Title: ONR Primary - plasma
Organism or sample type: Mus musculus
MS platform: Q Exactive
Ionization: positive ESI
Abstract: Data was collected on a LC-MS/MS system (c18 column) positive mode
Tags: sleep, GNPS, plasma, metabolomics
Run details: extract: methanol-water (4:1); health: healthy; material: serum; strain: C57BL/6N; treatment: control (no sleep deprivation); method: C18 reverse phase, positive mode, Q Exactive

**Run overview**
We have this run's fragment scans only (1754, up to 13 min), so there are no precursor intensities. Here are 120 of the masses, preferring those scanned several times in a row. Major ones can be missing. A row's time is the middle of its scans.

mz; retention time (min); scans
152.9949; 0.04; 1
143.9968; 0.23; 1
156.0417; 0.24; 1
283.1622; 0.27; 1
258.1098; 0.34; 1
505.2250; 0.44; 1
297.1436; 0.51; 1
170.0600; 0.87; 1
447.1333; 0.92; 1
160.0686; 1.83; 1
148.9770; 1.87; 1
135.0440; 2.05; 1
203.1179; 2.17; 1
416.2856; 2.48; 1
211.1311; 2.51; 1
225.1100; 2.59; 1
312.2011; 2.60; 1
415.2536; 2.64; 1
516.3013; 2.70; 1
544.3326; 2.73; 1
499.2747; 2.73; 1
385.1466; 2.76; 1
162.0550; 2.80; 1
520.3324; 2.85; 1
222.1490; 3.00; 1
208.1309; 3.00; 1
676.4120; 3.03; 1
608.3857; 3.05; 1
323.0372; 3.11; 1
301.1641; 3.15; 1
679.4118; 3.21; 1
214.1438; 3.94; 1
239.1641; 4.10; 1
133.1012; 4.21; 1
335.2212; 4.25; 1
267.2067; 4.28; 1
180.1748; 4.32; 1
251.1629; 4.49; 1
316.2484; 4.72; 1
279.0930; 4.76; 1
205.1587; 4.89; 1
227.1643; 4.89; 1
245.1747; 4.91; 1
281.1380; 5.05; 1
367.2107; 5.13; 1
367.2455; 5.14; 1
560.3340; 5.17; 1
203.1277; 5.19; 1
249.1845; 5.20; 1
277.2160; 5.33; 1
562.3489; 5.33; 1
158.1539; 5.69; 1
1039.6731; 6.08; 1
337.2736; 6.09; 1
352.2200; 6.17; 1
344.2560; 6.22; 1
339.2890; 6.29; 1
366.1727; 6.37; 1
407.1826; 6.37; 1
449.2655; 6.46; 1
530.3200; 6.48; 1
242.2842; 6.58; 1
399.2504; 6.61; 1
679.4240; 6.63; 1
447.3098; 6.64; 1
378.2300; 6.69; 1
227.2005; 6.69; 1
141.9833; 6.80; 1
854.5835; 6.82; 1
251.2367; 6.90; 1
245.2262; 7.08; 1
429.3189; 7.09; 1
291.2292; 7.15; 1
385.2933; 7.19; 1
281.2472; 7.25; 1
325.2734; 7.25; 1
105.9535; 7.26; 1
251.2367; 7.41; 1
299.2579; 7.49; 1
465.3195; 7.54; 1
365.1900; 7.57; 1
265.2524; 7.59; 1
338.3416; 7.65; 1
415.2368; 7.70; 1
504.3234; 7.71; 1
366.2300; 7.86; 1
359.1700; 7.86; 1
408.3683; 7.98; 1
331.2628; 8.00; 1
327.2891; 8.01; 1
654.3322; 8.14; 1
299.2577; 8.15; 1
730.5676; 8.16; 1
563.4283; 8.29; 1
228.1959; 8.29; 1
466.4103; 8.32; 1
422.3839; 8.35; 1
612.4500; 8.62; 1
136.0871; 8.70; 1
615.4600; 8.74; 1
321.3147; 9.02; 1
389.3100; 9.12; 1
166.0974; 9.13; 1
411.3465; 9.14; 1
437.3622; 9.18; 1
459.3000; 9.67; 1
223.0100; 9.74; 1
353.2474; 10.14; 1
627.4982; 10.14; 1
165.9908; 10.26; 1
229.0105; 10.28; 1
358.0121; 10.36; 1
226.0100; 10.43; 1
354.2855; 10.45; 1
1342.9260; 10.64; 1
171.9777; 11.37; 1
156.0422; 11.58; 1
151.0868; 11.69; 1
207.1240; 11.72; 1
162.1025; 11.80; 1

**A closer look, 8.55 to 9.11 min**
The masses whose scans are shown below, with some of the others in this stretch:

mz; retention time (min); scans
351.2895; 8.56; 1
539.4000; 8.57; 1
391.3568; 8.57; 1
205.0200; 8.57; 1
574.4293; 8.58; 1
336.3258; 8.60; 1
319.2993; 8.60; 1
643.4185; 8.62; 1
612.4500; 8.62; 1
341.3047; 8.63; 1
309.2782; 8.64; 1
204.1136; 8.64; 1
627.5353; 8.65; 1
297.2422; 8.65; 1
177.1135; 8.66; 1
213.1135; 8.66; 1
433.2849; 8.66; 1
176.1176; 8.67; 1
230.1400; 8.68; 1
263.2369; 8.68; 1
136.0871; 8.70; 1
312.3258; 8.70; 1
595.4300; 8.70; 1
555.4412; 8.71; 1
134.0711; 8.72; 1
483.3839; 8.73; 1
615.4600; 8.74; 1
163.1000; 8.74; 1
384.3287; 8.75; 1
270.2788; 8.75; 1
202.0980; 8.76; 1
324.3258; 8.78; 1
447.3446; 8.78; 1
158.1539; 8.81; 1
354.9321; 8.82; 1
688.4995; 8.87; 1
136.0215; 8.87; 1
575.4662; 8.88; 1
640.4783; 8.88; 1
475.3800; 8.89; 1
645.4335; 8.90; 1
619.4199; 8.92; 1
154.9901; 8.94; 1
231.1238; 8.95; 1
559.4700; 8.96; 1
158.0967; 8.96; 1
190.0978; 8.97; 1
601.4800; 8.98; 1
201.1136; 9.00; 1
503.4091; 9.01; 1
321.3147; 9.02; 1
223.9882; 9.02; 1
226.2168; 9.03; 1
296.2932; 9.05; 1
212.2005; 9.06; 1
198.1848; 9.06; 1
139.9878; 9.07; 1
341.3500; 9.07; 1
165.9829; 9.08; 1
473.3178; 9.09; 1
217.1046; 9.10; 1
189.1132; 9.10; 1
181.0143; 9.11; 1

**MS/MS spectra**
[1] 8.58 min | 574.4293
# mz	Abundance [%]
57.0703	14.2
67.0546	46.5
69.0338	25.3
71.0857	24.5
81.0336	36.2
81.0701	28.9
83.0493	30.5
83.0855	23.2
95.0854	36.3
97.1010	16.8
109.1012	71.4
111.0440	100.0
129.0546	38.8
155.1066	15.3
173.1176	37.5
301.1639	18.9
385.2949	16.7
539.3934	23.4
Likely formula C31H56O8 ([M+NH4]+, ion C31H60NO8+). (p = 0.98).
Assigned peaks:
- 539.3934 = C31H55O7+ (loss of H2O + NH3)
- 385.2949 = C22H41O5+ (loss of C9H19NO3)
- 301.1639 = C15H25O6+
- 173.1176 = C9H17O3+
- 155.1066 = C9H15O2+
- 129.0546 = C6H9O3+
- 111.0440 = C6H7O2+
- 109.1012 = C8H13+
- 97.1010 = C7H13+
- 95.0854 = C7H11+
- 83.0855 = C6H11+
- 83.0493 = C5H7O+
- 81.0701 = C6H9+
- 81.0336 = C5H5O+
- 71.0857 = C5H11+
- 69.0338 = C4H5O+
- 67.0546 = C5H7+
- 57.0703 = C4H9+

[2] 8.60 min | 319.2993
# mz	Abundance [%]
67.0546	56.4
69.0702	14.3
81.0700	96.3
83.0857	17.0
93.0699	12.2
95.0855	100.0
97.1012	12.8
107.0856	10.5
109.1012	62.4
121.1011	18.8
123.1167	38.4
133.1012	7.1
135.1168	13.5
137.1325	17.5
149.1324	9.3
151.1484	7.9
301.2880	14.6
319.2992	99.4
The ion is C22H39O+. (p = 1.00).
Assigned peaks:
- 319.2992 = C22H39O+ (precursor)
- 301.2880 = C22H37+ (loss of H2O)
- 151.1484 = C11H19+ (loss of C11H20O)
- 149.1324 = C11H17+ (loss of C11H22O)
- 137.1325 = C10H17+ (loss of C12H22O)
- 135.1168 = C10H15+ (loss of C12H24O)
- 133.1012 = C10H13+ (loss of C12H26O)
- 123.1167 = C9H15+ (loss of C13H24O)
- 121.1011 = C9H13+ (loss of C13H26O)
- 109.1012 = C8H13+
- 107.0856 = C8H11+
- 97.1012 = C7H13+
- 95.0855 = C7H11+
- 93.0699 = C7H9+
- 83.0857 = C6H11+
- 81.0700 = C6H9+
- 69.0702 = C5H9+
- 67.0546 = C5H7+

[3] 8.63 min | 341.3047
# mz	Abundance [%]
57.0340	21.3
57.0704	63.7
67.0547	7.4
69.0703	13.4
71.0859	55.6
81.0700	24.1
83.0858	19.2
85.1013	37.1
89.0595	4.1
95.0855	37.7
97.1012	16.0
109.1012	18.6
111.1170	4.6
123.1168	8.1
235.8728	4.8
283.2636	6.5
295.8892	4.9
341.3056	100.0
The ion is C21H41O3+. (p = 1.00).
Assigned peaks:
- 341.3056 = C21H41O3+ (precursor)
- 283.2636 = C18H35O2+ (loss of C3H6O)
- 123.1168 = C9H15+
- 111.1170 = C8H15+
- 109.1012 = C8H13+
- 97.1012 = C7H13+
- 95.0855 = C7H11+
- 85.1013 = C6H13+
- 83.0858 = C6H11+
- 81.0700 = C6H9+
- 71.0859 = C5H11+
- 69.0703 = C5H9+
- 67.0547 = C5H7+
- 57.0704 = C4H9+
- 57.0340 = C3H5O+

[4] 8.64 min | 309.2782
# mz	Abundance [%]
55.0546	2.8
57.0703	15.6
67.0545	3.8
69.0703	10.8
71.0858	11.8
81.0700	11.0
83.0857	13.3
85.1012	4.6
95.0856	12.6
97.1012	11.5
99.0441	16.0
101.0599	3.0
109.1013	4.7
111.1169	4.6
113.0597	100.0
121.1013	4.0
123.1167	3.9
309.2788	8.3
The ion is C20H37O2+. (p = 0.99).
Assigned peaks:
- 309.2788 = C20H37O2+ (precursor)
- 113.0597 = C6H9O2+ (loss of C14H28)
- 111.1169 = C8H15+ (loss of C12H22O2)
- 109.1013 = C8H13+
- 99.0441 = C5H7O2+
- 97.1012 = C7H13+
- 95.0856 = C7H11+
- 85.1012 = C6H13+
- 83.0857 = C6H11+
- 81.0700 = C6H9+
- 71.0858 = C5H11+
- 69.0703 = C5H9+
- 57.0703 = C4H9+

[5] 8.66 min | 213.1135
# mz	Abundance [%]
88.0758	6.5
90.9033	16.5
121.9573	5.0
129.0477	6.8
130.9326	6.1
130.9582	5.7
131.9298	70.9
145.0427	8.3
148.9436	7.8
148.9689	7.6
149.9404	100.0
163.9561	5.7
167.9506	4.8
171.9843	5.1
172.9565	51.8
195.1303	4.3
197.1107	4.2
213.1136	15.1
Reads as inorganic or metal-containing ion. (p = 0.80)

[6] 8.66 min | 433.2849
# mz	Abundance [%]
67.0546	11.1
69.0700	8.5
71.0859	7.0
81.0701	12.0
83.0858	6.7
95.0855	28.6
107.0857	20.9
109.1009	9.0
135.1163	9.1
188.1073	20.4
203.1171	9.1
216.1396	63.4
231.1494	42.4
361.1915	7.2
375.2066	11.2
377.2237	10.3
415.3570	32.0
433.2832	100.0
Ion formula probably C28H37N2O2+. (p = 0.63).
Assigned peaks:
- 433.2832 = C28H37N2O2+ (precursor)
- 377.2237 = C24H29N2O2+ (loss of C4H8)
- 375.2066 = C24H27N2O2+ (loss of C4H10)
- 361.1915 = C23H25N2O2+ (loss of C5H12)
- 231.1494 = C14H19N2O+
- 203.1171 = C12H15N2O+
- 188.1073 = C12H14NO+
- 135.1163 = C10H15+
- 109.1009 = C8H13+
- 107.0857 = C8H11+
- 95.0855 = C7H11+
- 83.0858 = C6H11+
- 81.0701 = C6H9+
- 71.0859 = C5H11+
- 69.0700 = C5H9+
- 67.0546 = C5H7+

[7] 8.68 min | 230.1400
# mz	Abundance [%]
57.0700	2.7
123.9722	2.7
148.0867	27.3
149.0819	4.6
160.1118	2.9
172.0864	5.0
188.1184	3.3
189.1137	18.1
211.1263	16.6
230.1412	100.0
The ion is C12H16N5+. (p = 0.99).
Assigned peaks:
- 230.1412 = C12H16N5+ (precursor)
- 189.1137 = C10H13N4+ (loss of C2H3N)
- 188.1184 = C11H14N3+ (loss of CH2N2)
- 172.0864 = C10H10N3+ (loss of C2H6N2)
- 149.0819 = C7H9N4+ (loss of C5H7N)
- 148.0867 = C8H10N3+ (loss of C4H6N2)
- 57.0700 = C4H9+ (loss of C8H7N5)

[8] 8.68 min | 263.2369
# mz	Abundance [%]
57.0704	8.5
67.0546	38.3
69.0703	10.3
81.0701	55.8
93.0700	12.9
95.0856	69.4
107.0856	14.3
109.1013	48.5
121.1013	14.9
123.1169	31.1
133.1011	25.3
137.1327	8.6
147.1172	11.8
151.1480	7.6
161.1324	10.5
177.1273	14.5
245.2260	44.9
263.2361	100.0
The ion is C18H31O+. (p = 1.00).
Assigned peaks:
- 263.2361 = C18H31O+ (precursor)
- 245.2260 = C18H29+ (loss of H2O)
- 177.1273 = C12H17O+ (loss of C6H14)
- 161.1324 = C12H17+ (loss of C6H14O)
- 151.1480 = C11H19+ (loss of C7H12O)
- 147.1172 = C11H15+ (loss of C7H16O)
- 137.1327 = C10H17+ (loss of C8H14O)
- 133.1011 = C10H13+ (loss of C8H18O)
- 123.1169 = C9H15+ (loss of C9H16O)
- 121.1013 = C9H13+ (loss of C9H18O)
- 109.1013 = C8H13+ (loss of C10H18O)
- 107.0856 = C8H11+ (loss of C10H20O)
- 95.0856 = C7H11+ (loss of C11H20O)
- 93.0700 = C7H9+ (loss of C11H22O)
- 81.0701 = C6H9+ (loss of C12H22O)
- 69.0703 = C5H9+ (loss of C13H22O)
- 67.0546 = C5H7+ (loss of C13H24O)
- 57.0704 = C4H9+

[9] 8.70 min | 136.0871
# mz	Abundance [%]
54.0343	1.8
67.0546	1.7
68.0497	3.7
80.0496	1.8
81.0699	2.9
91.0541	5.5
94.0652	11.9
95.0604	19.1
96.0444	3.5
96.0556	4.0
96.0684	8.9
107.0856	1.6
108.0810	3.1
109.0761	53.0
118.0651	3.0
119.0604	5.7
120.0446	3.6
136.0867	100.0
The ion is C7H10N3+. (p = 1.00).
Assigned peaks:
- 136.0867 = C7H10N3+ (precursor)
- 119.0604 = C7H7N2+ (loss of NH3)
- 109.0761 = C6H9N2+ (loss of HCN)
- 96.0556 = C4H6N3+ (loss of C3H4)
- 95.0604 = C5H7N2+ (loss of C2H3N)
- 94.0652 = C6H8N+ (loss of CH2N2)
- 81.0699 = C6H9+ (loss of CHN3)
- 68.0497 = C4H6N+ (loss of C3H4N2)

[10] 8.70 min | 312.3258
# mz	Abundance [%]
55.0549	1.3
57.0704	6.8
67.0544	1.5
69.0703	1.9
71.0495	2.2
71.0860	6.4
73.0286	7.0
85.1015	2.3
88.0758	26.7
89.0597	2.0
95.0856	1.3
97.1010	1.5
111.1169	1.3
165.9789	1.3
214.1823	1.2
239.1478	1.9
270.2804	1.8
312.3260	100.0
Likely formula C20H41NO ([M+H]+, ion C20H42NO+). (p = 0.96).
Structure candidates for C20H41NO [M+H]+, most likely first:
- N-hexadecylbutanamide, CCCCCCCCCCCCCCCCNC(=O)CCC: 35%
- N-hexadecyl-2-methylpropanamide, CCCCCCCCCCCCCCCCNC(=O)C(C)C: 4%
- other: 61%
Assigned peaks:
- 312.3260 = C20H42NO+ (precursor)
- 111.1169 = C8H15+
- 97.1010 = C7H13+
- 95.0856 = C7H11+
- 88.0758 = C4H10NO+
- 85.1015 = C6H13+
- 71.0860 = C5H11+
- 71.0495 = C4H7O+
- 69.0703 = C5H9+
- 67.0544 = C5H7+
- 57.0704 = C4H9+
- 55.0549 = C4H7+

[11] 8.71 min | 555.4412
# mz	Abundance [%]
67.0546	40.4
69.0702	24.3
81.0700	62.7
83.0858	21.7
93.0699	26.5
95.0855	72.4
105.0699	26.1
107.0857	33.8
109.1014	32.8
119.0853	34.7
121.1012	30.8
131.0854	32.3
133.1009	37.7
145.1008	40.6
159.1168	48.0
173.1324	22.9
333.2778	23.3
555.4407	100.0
The ion is C36H59O4+. (p = 0.97).
Assigned peaks:
- 555.4407 = C36H59O4+ (precursor)
- 333.2778 = C22H37O2+
- 173.1324 = C13H17+
- 159.1168 = C12H15+
- 145.1008 = C11H13+
- 133.1009 = C10H13+
- 131.0854 = C10H11+
- 121.1012 = C9H13+
- 119.0853 = C9H11+
- 109.1014 = C8H13+
- 107.0857 = C8H11+
- 105.0699 = C8H9+
- 95.0855 = C7H11+
- 93.0699 = C7H9+
- 83.0858 = C6H11+
- 81.0700 = C6H9+
- 69.0702 = C5H9+
- 67.0546 = C5H7+

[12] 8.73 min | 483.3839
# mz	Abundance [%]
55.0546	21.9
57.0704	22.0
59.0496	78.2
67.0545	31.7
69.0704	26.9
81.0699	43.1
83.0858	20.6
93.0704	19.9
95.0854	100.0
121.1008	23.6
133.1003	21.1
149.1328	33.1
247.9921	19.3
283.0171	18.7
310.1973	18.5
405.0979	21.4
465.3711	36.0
Ion formula probably C32H51O3+. (p = 0.88).
Assigned peaks:
- 465.3711 = C32H49O2+ (loss of H2O)
- 149.1328 = C11H17+
- 133.1003 = C10H13+
- 121.1008 = C9H13+
- 95.0854 = C7H11+
- 93.0704 = C7H9+
- 83.0858 = C6H11+
- 81.0699 = C6H9+
- 69.0704 = C5H9+
- 67.0545 = C5H7+
- 59.0496 = C3H7O+
- 57.0704 = C4H9+
- 55.0546 = C4H7+

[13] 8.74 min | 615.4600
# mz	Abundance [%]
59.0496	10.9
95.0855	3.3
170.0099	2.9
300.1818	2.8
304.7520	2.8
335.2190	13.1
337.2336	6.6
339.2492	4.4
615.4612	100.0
Ion formula probably C36H64NaO6+. This scan alone may not settle the call. (p = 0.73).
Assigned peaks:
- 615.4612 = C36H64NaO6+ (precursor)
- 339.2492 = C18H36NaO4+
- 337.2336 = C18H34NaO4+
- 335.2190 = C18H32NaO4+
- 95.0855 = C7H11+
- 59.0496 = C3H7O+

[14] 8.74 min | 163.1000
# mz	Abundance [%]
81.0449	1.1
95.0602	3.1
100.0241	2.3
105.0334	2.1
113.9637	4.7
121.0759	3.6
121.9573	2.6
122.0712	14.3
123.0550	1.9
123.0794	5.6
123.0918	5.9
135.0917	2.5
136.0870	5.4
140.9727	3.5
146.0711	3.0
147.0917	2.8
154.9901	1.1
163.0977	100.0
The ion is C8H11N4+. (p = 0.92).
Assigned peaks:
- 163.0977 = C8H11N4+ (precursor)
- 146.0711 = C8H8N3+ (loss of NH3)
- 136.0870 = C7H10N3+ (loss of HCN)
- 123.0918 = C7H11N2+ (loss of CN2)
- 123.0794 = C6H9N3+•
- 122.0712 = C6H8N3+ (loss of C2H3N)
- 121.0759 = C7H9N2+ (loss of CH2N2)
- 95.0602 = C5H7N2+ (loss of C3H4N2)
- 81.0449 = C4H5N2+ (loss of C4H6N2)

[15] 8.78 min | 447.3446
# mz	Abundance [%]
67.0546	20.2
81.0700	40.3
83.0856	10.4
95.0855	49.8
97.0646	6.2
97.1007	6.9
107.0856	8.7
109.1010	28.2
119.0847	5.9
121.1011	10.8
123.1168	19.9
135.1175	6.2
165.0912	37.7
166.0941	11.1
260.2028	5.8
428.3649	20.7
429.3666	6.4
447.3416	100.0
Small ions: 165.0912 C10H13O2+, 123.1168 C9H15+, 121.1011 C9H13+, 109.1010 C8H13+, 107.0856 C8H11+, 97.1007 C7H13+, 97.0646 C6H9O+, 95.0855 C7H11+, 83.0856 C6H11+, 81.0700 C6H9+, 67.0546 C5H7+.

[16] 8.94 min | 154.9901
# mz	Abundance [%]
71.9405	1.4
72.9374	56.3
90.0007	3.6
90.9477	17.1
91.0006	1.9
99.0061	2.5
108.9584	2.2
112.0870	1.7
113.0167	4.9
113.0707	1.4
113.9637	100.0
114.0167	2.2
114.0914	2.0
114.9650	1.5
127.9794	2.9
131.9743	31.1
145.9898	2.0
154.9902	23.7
Reads as inorganic or metal-containing ion. (p = 0.80)

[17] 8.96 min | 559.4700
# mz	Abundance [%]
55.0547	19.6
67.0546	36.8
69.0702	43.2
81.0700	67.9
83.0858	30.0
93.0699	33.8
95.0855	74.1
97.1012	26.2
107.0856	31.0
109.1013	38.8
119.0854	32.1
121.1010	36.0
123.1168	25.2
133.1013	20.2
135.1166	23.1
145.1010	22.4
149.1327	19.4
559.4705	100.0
Ion formula probably C36H63O4+. (p = 0.82).
Assigned peaks:
- 559.4705 = C36H63O4+ (precursor)
- 149.1327 = C11H17+
- 145.1010 = C11H13+
- 135.1166 = C10H15+
- 133.1013 = C10H13+
- 123.1168 = C9H15+
- 121.1010 = C9H13+
- 119.0854 = C9H11+
- 109.1013 = C8H13+
- 107.0856 = C8H11+
- 97.1012 = C7H13+
- 95.0855 = C7H11+
- 93.0699 = C7H9+
- 83.0858 = C6H11+
- 81.0700 = C6H9+
- 69.0702 = C5H9+
- 67.0546 = C5H7+
- 55.0547 = C4H7+

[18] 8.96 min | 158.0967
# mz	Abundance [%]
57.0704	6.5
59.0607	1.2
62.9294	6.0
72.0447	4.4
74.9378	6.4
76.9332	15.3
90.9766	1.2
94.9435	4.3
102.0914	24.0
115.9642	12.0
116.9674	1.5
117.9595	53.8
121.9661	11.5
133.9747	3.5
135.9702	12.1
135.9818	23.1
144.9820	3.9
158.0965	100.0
Reads as inorganic or metal-containing ion. (p = 0.80)

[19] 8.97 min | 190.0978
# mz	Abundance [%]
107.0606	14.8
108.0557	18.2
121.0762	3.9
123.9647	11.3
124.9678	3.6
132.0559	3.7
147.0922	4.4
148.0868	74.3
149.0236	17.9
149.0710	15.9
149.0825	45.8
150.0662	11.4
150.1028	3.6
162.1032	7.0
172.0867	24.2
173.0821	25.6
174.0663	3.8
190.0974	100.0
Likely formula C10H11N3O ([M+H]+, ion C10H12N3O+). (p = 0.76).
Structure candidates for C10H11N3O [M+H]+, most likely first:
- Cc1cc(C)n2c(=O)cc(C)nc2n1 (in silico): 10%
- other: 90%
Assigned peaks:
- 190.0974 = C10H12N3O+ (precursor)
- 174.0663 = C9H8N3O+ (loss of CH4)
- 172.0867 = C10H10N3+ (loss of H2O)
- 162.1032 = C9H12N3+ (loss of CO)
- 150.0662 = C7H8N3O+ (loss of C3H4)
- 149.0710 = C8H9N2O+ (loss of C2H3N)
- 148.0868 = C8H10N3+ (loss of C2H2O)
- 147.0922 = C9H11N2+ (loss of HNCO)
- 132.0559 = C7H6N3+ (loss of C3H6O)
- 121.0762 = C7H9N2+ (loss of C3H3NO)
- 108.0557 = C5H6N3+ (loss of C5H6O)
- 107.0606 = C6H7N2+ (loss of C4H5NO)

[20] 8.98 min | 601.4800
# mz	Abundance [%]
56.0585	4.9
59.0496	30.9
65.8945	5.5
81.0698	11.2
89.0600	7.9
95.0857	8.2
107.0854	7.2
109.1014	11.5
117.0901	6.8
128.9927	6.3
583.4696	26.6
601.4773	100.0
Ion formula probably C36H66NaO5+. This scan alone may not settle the call. (p = 0.71).
Assigned peaks:
- 601.4773 = C36H66NaO5+ (precursor)
- 583.4696 = C36H64NaO4+ (loss of H2O)
- 117.0901 = C6H13O2+
- 109.1014 = C8H13+
- 107.0854 = C8H11+
- 95.0857 = C7H11+
- 81.0698 = C6H9+
- 59.0496 = C3H7O+

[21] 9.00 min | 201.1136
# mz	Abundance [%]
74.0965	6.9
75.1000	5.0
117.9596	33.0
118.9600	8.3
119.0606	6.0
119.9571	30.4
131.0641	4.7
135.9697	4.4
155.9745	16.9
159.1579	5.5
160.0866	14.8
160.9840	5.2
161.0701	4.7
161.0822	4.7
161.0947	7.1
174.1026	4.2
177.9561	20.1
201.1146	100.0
Reads as inorganic or metal-containing ion. (p = 0.80)

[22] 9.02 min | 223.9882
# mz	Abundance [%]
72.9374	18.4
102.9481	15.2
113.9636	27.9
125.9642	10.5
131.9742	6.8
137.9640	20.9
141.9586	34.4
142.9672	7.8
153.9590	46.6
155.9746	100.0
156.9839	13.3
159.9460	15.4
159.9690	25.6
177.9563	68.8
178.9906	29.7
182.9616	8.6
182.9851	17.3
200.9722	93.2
Reads as inorganic or metal-containing ion. (p = 0.80)

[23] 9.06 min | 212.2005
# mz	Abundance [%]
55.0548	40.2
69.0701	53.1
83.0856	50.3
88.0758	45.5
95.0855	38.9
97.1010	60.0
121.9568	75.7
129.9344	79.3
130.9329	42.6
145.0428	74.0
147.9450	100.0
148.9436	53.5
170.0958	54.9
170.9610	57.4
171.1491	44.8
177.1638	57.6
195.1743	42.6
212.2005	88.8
The ion is C13H26NO+. This scan alone may not settle the call. Some main peaks are unassigned, so the spectrum may be mixed.

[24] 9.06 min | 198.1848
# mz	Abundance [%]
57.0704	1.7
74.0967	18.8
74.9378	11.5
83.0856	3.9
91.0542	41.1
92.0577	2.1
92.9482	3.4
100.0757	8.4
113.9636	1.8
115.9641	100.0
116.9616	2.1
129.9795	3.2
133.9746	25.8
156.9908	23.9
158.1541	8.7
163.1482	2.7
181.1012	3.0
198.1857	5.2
The ion is C12H24NO+. This scan alone may not settle the call. Some main peaks are unassigned, so the spectrum may be mixed.

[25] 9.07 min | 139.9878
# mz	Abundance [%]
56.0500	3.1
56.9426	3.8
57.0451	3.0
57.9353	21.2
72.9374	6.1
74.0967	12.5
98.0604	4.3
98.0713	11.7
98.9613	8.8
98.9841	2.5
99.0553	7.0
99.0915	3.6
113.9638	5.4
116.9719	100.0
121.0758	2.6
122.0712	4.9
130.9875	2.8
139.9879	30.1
Probably not a sample metabolite as such: nickel adduct ion, NiC4H6N2+. (p = 0.60)

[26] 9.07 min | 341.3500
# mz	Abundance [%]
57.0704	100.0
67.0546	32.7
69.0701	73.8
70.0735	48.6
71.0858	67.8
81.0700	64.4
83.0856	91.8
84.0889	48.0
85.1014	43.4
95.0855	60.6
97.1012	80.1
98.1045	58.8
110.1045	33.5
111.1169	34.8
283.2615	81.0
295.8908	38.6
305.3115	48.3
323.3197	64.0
Small ions: 111.1169 C8H15+, 97.1012 C7H13+, 95.0855 C7H11+, 85.1014 C6H13+, 83.0856 C6H11+, 81.0700 C6H9+, 71.0858 C5H11+, 69.0701 C5H9+, 67.0546 C5H7+, 57.0704 C4H9+.

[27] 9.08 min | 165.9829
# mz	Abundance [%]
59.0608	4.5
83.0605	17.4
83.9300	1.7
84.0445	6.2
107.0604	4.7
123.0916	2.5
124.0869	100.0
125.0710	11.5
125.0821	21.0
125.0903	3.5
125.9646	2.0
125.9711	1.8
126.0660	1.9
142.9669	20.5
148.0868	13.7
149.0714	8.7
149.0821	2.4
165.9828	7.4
Unassigned.

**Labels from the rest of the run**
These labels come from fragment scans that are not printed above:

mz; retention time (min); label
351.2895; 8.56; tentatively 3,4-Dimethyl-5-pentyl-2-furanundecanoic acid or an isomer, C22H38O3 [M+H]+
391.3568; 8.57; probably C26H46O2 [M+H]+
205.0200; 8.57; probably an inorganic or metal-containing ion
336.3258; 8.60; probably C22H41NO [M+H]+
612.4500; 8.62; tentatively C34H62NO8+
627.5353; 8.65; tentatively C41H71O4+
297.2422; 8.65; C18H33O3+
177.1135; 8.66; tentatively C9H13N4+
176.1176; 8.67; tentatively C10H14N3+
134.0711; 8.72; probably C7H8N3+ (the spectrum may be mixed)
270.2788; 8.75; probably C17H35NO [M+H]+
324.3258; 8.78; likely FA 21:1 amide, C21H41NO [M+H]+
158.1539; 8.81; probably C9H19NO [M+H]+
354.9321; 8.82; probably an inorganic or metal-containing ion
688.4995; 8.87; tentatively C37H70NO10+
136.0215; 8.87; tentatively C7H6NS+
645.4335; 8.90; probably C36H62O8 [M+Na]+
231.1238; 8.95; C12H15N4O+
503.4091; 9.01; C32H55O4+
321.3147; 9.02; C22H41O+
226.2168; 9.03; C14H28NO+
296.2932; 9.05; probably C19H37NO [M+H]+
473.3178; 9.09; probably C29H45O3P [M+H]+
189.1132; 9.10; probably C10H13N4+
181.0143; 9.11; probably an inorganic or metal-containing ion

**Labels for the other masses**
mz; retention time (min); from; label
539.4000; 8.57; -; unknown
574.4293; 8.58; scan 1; probably C31H56O8 [M+NH4]+
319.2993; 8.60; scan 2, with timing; probably [M+H-NH3]+ of the molecule that gives 336.3258 (C22H41NO)
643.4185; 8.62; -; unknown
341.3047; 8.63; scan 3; C21H41O3+
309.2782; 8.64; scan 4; C20H37O2+
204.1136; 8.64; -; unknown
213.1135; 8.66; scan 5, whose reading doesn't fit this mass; unknown
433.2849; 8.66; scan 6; tentatively C28H37N2O2+
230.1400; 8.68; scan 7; C12H16N5+
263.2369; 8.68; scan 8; C18H31O+
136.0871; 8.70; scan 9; C7H10N3+
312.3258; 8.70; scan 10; probably C20H41NO [M+H]+
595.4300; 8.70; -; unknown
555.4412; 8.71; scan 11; C36H59O4+
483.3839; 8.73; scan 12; tentatively C32H51O3+
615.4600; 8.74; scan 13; tentatively C36H64NaO6+
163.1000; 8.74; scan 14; C8H11N4+
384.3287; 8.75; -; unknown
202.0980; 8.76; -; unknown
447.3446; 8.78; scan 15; unknown
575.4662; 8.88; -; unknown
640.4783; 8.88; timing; probably [M+NH4]+ of the molecule that gives 645.4335 (C36H62O8)
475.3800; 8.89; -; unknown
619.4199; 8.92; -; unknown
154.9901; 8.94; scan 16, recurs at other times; probably an inorganic or metal-containing ion (perhaps background, or a peak's tail)
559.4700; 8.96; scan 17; tentatively C36H63O4+
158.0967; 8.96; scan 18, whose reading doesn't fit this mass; unknown
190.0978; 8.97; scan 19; probably C10H11N3O [M+H]+
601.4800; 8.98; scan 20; tentatively C36H66NaO5+
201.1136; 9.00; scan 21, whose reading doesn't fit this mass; unknown
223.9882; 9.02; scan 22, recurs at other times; probably an inorganic or metal-containing ion (perhaps background, or a peak's tail)
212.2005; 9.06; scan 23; probably C13H26NO+ (the spectrum may be mixed)
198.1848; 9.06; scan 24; probably C12H24NO+ (the spectrum may be mixed)
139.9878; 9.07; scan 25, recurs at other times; probably a nickel adduct ion (perhaps background, or a peak's tail)
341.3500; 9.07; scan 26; unknown
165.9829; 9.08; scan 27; unknown
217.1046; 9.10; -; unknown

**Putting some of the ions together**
- At 8.60 min, 2 masses probably come from one molecule, C22H41NO: 336.3258 [M+H]+ and 319.2993 [M+H-NH3]+.
- At 8.90 min, 2 masses probably come from one molecule, C36H62O8: 645.4335 [M+Na]+ and 640.4783 [M+NH4]+.